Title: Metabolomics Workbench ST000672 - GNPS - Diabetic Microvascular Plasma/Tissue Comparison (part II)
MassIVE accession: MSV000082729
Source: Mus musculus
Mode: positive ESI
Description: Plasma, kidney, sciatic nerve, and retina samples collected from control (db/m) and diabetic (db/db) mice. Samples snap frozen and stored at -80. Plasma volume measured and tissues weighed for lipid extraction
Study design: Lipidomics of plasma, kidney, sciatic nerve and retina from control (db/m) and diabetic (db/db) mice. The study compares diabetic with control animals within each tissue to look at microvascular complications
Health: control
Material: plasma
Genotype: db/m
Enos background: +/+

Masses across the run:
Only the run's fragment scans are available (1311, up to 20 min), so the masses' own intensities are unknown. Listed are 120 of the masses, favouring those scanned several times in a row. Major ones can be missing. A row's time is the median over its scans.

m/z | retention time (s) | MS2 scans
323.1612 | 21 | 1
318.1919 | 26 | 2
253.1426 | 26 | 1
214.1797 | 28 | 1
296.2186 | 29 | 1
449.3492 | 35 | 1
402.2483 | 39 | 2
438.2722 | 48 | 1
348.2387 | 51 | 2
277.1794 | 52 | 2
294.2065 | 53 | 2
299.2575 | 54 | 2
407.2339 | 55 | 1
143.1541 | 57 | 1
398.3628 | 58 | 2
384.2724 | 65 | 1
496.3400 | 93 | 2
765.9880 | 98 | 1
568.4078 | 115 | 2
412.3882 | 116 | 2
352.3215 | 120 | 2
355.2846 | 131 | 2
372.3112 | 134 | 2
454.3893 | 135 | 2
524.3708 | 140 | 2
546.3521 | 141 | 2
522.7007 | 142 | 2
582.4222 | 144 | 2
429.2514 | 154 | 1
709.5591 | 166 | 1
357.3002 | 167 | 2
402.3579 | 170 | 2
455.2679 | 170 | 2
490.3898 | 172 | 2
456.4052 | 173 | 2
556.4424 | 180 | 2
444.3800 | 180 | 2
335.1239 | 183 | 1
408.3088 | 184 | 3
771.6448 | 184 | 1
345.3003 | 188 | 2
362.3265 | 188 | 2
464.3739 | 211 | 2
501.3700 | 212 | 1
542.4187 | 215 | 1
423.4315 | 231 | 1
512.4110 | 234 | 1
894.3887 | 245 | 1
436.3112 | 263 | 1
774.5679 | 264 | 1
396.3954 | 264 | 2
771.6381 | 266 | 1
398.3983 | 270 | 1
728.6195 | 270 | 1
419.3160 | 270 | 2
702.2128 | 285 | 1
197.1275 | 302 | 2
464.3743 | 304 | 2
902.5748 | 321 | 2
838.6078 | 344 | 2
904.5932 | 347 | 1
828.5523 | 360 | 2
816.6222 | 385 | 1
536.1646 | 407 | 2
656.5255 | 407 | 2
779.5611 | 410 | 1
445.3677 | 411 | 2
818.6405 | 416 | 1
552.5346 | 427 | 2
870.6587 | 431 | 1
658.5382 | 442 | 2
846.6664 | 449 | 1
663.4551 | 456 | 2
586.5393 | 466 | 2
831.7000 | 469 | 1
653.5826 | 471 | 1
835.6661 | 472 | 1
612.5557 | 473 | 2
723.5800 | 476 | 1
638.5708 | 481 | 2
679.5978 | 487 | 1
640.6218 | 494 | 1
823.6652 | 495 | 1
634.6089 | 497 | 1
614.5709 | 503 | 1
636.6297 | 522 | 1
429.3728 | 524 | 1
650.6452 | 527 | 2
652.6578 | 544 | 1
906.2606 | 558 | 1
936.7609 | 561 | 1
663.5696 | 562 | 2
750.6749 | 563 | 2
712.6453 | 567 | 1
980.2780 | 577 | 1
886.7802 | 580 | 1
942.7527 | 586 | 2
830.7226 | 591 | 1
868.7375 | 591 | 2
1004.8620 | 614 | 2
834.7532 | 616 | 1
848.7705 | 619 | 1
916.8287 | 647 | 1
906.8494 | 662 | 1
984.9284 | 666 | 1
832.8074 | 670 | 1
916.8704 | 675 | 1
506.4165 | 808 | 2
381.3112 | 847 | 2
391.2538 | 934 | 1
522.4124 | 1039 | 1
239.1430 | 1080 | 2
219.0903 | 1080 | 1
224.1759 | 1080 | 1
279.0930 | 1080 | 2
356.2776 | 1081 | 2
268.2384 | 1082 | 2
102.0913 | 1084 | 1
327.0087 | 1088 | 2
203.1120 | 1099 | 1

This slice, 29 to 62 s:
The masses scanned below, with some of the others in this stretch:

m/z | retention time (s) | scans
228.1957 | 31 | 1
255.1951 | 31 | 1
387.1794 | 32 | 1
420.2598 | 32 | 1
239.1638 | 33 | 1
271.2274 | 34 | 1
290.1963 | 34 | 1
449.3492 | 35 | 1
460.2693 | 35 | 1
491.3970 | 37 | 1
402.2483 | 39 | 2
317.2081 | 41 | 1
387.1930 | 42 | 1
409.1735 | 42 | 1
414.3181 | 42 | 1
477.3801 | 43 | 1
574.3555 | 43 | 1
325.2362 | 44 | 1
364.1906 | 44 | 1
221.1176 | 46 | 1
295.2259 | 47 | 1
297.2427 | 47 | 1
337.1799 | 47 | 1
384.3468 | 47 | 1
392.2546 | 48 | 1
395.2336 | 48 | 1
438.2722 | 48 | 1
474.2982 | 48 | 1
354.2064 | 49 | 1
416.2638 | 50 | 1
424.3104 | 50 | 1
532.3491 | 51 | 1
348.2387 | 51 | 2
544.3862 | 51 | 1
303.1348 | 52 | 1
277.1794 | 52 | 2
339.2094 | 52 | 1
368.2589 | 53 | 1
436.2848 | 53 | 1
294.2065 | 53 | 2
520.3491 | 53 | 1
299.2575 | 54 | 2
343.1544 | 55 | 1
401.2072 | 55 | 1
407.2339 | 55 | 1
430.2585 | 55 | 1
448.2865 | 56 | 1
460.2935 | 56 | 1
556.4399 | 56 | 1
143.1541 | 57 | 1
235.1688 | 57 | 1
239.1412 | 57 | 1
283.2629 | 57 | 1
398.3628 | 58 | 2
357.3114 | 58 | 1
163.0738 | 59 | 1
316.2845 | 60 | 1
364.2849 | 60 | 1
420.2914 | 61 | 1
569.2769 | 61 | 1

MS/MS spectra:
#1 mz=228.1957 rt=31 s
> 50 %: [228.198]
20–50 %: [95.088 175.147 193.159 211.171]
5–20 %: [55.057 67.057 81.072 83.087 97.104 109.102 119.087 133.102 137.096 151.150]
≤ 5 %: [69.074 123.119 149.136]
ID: The ion is C13H26NO2+.

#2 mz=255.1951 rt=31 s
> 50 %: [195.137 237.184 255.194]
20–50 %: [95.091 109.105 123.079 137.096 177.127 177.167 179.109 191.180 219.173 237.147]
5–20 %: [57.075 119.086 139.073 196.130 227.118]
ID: Losses from the precursor: CH2O2 + H2O to 191.180.

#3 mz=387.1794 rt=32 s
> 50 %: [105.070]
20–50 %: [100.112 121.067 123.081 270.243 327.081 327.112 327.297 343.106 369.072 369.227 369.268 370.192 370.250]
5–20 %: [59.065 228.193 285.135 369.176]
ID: By mass alone: 105.070 C8H9+, 100.112 C6H14N+.

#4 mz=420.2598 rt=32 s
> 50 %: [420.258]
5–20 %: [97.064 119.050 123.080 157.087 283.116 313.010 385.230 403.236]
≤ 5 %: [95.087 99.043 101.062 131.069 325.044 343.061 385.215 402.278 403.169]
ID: Losses from the precursor: NH3 to 403.236. By mass alone: 95.087 C7H11+.

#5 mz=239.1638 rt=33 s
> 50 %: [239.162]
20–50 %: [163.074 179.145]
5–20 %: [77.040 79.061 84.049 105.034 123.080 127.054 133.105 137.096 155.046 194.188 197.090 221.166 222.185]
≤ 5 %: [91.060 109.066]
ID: By mass alone: 77.040 C6H5+.

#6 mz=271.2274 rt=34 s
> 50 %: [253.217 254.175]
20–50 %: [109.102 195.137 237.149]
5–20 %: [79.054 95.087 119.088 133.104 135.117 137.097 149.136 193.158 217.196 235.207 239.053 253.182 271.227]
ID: Tentative composition C16H31O3+. Some main peaks are unassigned, so the spectrum may be mixed.

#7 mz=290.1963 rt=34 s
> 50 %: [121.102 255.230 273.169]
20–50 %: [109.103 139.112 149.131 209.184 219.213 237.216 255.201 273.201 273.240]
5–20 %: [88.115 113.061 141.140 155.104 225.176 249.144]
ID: By mass alone: 141.140 C8H17N2+, 121.102 C9H13+, 113.061 C6H9O2+, 109.103 C8H13+.

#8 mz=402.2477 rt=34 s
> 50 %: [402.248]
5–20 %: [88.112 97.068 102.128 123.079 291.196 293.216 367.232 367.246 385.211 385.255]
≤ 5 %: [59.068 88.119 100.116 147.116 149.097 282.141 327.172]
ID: By mass alone: 102.128 C6H16N+, 88.112 C5H14N+.

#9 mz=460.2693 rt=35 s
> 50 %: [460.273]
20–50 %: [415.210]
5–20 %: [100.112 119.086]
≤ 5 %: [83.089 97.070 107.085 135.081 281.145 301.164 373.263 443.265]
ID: Tentative composition C26H38NO6+.
Annotated peaks:
460.273 = C26H38NO6+ precursor
415.210 = C24H31O6+ loss of C2H7N
301.164 = C15H25O6+
135.081 = C9H11O+
119.086 = C9H11+
107.085 = C8H11+
100.112 = C6H14N+

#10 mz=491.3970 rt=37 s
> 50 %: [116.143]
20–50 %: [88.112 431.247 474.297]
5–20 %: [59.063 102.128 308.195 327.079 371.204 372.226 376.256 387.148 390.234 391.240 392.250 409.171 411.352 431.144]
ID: By mass alone: 116.143 C7H18N+, 102.128 C6H16N+, 88.112 C5H14N+.

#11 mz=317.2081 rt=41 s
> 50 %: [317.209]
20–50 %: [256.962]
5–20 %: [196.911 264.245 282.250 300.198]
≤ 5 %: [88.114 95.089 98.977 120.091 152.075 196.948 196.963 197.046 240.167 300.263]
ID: The ion is C18H30NaO3+. This ion alone may not settle the call.

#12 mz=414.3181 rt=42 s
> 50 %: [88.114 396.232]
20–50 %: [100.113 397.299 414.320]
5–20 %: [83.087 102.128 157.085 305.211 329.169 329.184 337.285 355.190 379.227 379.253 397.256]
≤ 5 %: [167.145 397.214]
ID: By mass alone: 102.128 C6H16N+, 100.113 C6H14N+.

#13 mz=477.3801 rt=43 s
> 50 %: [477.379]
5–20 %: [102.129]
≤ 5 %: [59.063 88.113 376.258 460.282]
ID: By mass alone: 102.129 C6H16N+, 88.113 C5H14N+.

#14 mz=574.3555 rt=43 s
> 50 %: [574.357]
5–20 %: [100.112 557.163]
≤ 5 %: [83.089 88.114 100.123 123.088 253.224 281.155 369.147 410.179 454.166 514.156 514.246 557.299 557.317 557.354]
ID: By mass alone: 100.112 C6H14N+, 88.114 C5H14N+.

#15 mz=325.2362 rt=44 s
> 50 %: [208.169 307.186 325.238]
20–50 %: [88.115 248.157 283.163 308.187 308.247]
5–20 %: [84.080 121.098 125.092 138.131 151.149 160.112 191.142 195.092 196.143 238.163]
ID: By mass alone: 151.149 C11H19+, 84.080 C5H10N+. Possible markers: 84.080 (lysine or pipecolate immonium).

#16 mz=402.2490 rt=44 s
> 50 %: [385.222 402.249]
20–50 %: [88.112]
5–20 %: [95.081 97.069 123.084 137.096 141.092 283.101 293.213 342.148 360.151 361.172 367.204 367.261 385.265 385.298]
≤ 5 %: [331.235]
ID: Ranked ion formulas (unconfirmed): C20H36NO7+, score 0.65. Under C20H36NO7+: assigned ions: 385.222 C20H33O7+, 293.213 C18H29O3+, 141.092 C8H13O2+, 137.096 C9H13O+.

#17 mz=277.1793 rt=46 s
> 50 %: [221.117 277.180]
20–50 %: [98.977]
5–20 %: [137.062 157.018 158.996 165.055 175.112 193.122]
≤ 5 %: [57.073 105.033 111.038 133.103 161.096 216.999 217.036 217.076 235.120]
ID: Tentative composition C17H25O3+. This scan alone may not settle the call.
Annotated peaks:
277.180 = C17H25O3+ precursor
221.117 = C13H17O3+ loss of C4H8
193.122 = C12H17O2+ loss of C5H8O
175.112 = C12H15O+
165.055 = C9H9O3+
161.096 = C11H13O+
105.033 = C7H5O+

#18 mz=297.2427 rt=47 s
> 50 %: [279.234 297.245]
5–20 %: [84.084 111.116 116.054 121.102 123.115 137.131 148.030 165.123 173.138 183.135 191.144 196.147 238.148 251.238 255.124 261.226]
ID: The ion is C18H33O3+.
Annotated peaks:
297.245 = C18H33O3+ precursor
279.234 = C18H31O2+ loss of H2O
251.238 = C17H31O+ loss of CH2O2
121.102 = C9H13+

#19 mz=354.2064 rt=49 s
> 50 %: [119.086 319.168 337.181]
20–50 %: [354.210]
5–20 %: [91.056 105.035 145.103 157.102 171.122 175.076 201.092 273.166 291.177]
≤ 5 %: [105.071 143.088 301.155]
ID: The ion is C22H28NO3+.
Annotated peaks:
354.210 = C22H28NO3+ precursor
337.181 = C22H25O3+ loss of NH3
319.168 = C22H23O2+ loss of H2O + NH3
291.177 = C21H23O+ loss of CH5NO2
273.166 = C21H21+
201.092 = C13H13O2+
175.076 = C11H11O2+
157.102 = C12H13+
145.103 = C11H13+
119.086 = C9H11+
105.071 = C8H9+
105.035 = C7H5O+

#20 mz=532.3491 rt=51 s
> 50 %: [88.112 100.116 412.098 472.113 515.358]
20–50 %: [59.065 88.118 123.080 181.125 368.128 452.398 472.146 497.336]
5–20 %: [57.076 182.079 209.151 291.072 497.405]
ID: By mass alone: 88.112 C5H14N+.

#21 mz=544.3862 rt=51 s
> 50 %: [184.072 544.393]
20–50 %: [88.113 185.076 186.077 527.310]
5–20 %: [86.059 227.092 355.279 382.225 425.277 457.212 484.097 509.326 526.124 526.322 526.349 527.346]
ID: By mass alone: 88.113 C5H14N+.

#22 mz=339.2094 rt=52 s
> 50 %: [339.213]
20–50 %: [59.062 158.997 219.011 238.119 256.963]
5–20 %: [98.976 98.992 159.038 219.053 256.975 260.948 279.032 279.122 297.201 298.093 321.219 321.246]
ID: Losses from the precursor: C2H2O to 297.201.

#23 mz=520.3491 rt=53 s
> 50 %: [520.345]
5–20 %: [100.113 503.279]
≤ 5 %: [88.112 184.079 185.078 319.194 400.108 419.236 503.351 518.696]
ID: By mass alone: 100.113 C6H14N+, 88.112 C5H14N+.

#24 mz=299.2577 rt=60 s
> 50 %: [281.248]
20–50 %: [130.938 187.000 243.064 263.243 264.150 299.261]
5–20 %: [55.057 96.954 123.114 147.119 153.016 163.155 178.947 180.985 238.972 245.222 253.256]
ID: Likely formula C18H34O3 ([M+H]+, ion C18H35O3+).

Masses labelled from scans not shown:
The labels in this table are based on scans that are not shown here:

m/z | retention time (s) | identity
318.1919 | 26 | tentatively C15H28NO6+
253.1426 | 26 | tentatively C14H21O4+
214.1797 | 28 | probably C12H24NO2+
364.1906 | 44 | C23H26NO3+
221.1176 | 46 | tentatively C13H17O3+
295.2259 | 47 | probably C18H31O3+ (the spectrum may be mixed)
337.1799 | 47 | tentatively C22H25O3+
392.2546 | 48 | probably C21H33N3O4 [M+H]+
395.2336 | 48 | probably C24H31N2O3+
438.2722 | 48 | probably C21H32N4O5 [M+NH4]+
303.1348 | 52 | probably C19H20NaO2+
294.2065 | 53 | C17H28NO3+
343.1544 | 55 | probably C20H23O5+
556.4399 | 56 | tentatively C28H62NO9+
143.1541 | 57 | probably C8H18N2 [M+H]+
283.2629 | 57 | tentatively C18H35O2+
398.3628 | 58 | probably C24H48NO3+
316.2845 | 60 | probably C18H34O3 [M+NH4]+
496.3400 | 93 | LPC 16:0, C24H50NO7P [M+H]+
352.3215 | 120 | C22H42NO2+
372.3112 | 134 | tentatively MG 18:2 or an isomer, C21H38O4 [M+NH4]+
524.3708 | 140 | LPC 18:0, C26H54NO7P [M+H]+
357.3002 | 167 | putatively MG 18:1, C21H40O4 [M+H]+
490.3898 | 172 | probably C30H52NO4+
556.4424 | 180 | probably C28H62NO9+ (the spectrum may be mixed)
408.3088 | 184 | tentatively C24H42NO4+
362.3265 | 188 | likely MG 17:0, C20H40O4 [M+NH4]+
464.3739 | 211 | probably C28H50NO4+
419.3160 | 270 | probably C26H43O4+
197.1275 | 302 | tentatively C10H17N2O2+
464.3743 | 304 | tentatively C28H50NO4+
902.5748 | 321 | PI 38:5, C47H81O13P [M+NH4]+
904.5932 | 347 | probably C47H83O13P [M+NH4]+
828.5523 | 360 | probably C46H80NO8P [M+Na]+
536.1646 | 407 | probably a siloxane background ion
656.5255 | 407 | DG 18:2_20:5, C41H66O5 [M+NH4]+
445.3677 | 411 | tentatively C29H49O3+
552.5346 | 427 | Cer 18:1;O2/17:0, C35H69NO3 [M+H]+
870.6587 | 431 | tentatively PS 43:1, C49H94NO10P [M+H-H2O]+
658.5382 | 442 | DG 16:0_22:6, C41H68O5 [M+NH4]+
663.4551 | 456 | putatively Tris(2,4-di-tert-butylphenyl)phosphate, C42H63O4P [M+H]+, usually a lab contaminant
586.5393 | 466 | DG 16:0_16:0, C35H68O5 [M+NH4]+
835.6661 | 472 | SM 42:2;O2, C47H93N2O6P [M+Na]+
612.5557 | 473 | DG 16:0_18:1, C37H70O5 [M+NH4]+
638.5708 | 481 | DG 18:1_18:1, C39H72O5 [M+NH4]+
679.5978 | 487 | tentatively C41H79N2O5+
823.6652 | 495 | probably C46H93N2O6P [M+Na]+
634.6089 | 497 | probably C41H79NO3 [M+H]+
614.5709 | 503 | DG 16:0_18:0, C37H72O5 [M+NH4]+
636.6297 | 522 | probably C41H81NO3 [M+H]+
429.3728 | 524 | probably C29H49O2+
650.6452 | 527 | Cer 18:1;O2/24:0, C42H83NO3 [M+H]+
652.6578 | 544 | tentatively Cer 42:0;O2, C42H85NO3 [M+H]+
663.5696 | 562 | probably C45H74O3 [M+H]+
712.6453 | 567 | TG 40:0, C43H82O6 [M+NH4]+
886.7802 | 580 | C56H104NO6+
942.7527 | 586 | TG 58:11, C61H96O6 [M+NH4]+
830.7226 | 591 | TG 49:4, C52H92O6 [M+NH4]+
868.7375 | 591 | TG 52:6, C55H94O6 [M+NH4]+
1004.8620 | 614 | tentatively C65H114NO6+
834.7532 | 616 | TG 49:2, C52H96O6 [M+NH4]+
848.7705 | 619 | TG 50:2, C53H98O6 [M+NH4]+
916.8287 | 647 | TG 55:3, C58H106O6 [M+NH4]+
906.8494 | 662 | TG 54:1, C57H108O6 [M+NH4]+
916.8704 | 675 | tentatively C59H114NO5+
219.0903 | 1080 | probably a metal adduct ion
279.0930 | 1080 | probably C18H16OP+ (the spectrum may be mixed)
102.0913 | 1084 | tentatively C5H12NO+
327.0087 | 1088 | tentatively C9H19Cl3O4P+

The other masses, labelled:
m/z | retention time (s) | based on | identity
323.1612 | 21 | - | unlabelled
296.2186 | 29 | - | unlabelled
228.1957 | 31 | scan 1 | probably C13H26NO2+
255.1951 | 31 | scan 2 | unlabelled
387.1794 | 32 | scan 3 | unlabelled
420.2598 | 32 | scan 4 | unlabelled
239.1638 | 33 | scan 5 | unlabelled
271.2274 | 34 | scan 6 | tentatively C16H31O3+ (the spectrum may be mixed)
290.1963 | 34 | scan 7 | unlabelled
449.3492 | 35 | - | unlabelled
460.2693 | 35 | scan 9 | tentatively C26H38NO6+
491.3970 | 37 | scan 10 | unlabelled
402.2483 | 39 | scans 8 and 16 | unlabelled
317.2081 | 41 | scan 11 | probably C18H30NaO3+
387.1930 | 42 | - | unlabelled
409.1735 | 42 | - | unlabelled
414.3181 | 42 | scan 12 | unlabelled
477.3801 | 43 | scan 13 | unlabelled
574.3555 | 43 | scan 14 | unlabelled
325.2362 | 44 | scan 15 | unlabelled
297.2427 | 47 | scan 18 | C18H33O3+
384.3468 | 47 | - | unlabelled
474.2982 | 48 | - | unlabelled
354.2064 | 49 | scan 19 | C22H28NO3+
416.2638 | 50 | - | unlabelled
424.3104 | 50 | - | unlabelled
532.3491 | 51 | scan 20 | unlabelled
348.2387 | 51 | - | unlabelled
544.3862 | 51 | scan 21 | unlabelled
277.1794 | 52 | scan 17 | tentatively C17H25O3+
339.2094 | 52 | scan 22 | unlabelled
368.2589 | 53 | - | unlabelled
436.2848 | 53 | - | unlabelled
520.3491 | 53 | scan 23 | unlabelled
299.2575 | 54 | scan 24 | probably C18H34O3 [M+H]+
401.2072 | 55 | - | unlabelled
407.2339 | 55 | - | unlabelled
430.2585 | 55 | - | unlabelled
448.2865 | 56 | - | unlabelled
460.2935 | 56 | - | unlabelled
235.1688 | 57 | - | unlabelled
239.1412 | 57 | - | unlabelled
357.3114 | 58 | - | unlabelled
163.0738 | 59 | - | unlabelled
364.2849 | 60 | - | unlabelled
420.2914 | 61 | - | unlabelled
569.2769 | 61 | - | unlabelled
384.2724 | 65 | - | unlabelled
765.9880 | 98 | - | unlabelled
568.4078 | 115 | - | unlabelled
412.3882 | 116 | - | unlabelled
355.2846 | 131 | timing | probably [M+H]+ of the molecule that gives 372.3112 (tentatively MG 18:2 or an isomer)
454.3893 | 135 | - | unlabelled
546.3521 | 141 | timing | probably [M+Na]+ of the molecule that gives 524.3708 (LPC 18:0)
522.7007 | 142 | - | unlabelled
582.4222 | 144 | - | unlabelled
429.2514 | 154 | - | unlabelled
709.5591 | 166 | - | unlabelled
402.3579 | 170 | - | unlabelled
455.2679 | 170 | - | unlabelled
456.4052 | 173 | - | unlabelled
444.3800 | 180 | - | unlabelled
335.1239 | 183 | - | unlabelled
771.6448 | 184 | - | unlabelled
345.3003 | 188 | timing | probably [M+H]+ of the molecule that gives 362.3265 (likely MG 17:0)
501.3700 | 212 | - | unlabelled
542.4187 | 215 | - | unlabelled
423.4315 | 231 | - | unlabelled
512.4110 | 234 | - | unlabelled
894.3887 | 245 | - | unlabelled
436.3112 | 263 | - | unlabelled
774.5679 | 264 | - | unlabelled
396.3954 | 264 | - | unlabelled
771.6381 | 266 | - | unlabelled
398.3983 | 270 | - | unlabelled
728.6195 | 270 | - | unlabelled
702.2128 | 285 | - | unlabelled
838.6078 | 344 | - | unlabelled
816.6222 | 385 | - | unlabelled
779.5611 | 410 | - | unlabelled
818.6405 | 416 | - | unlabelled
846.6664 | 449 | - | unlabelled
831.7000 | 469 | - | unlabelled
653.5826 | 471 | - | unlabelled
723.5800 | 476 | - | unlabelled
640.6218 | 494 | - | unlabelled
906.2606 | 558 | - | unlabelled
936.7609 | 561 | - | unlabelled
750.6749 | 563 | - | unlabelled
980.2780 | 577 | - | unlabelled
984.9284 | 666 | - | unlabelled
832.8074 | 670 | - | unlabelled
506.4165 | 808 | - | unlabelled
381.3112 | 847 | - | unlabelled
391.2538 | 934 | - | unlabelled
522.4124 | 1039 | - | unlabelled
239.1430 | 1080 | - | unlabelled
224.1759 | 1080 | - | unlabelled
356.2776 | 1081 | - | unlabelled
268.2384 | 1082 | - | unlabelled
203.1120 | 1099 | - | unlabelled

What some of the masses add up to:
- At 134 s, 2 masses probably come from one molecule, tentatively MG 18:2 or an isomer (C21H38O4): 372.3112 [M+NH4]+ and 355.2846 [M+H]+.
- At 140 s, 2 masses probably come from one molecule, LPC 18:0 (C26H54NO7P): 524.3708 [M+H]+ and 546.3521 [M+Na]+.
- At 188 s, 2 masses probably come from one molecule, likely MG 17:0 (C20H40O4): 362.3265 [M+NH4]+ and 345.3003 [M+H]+.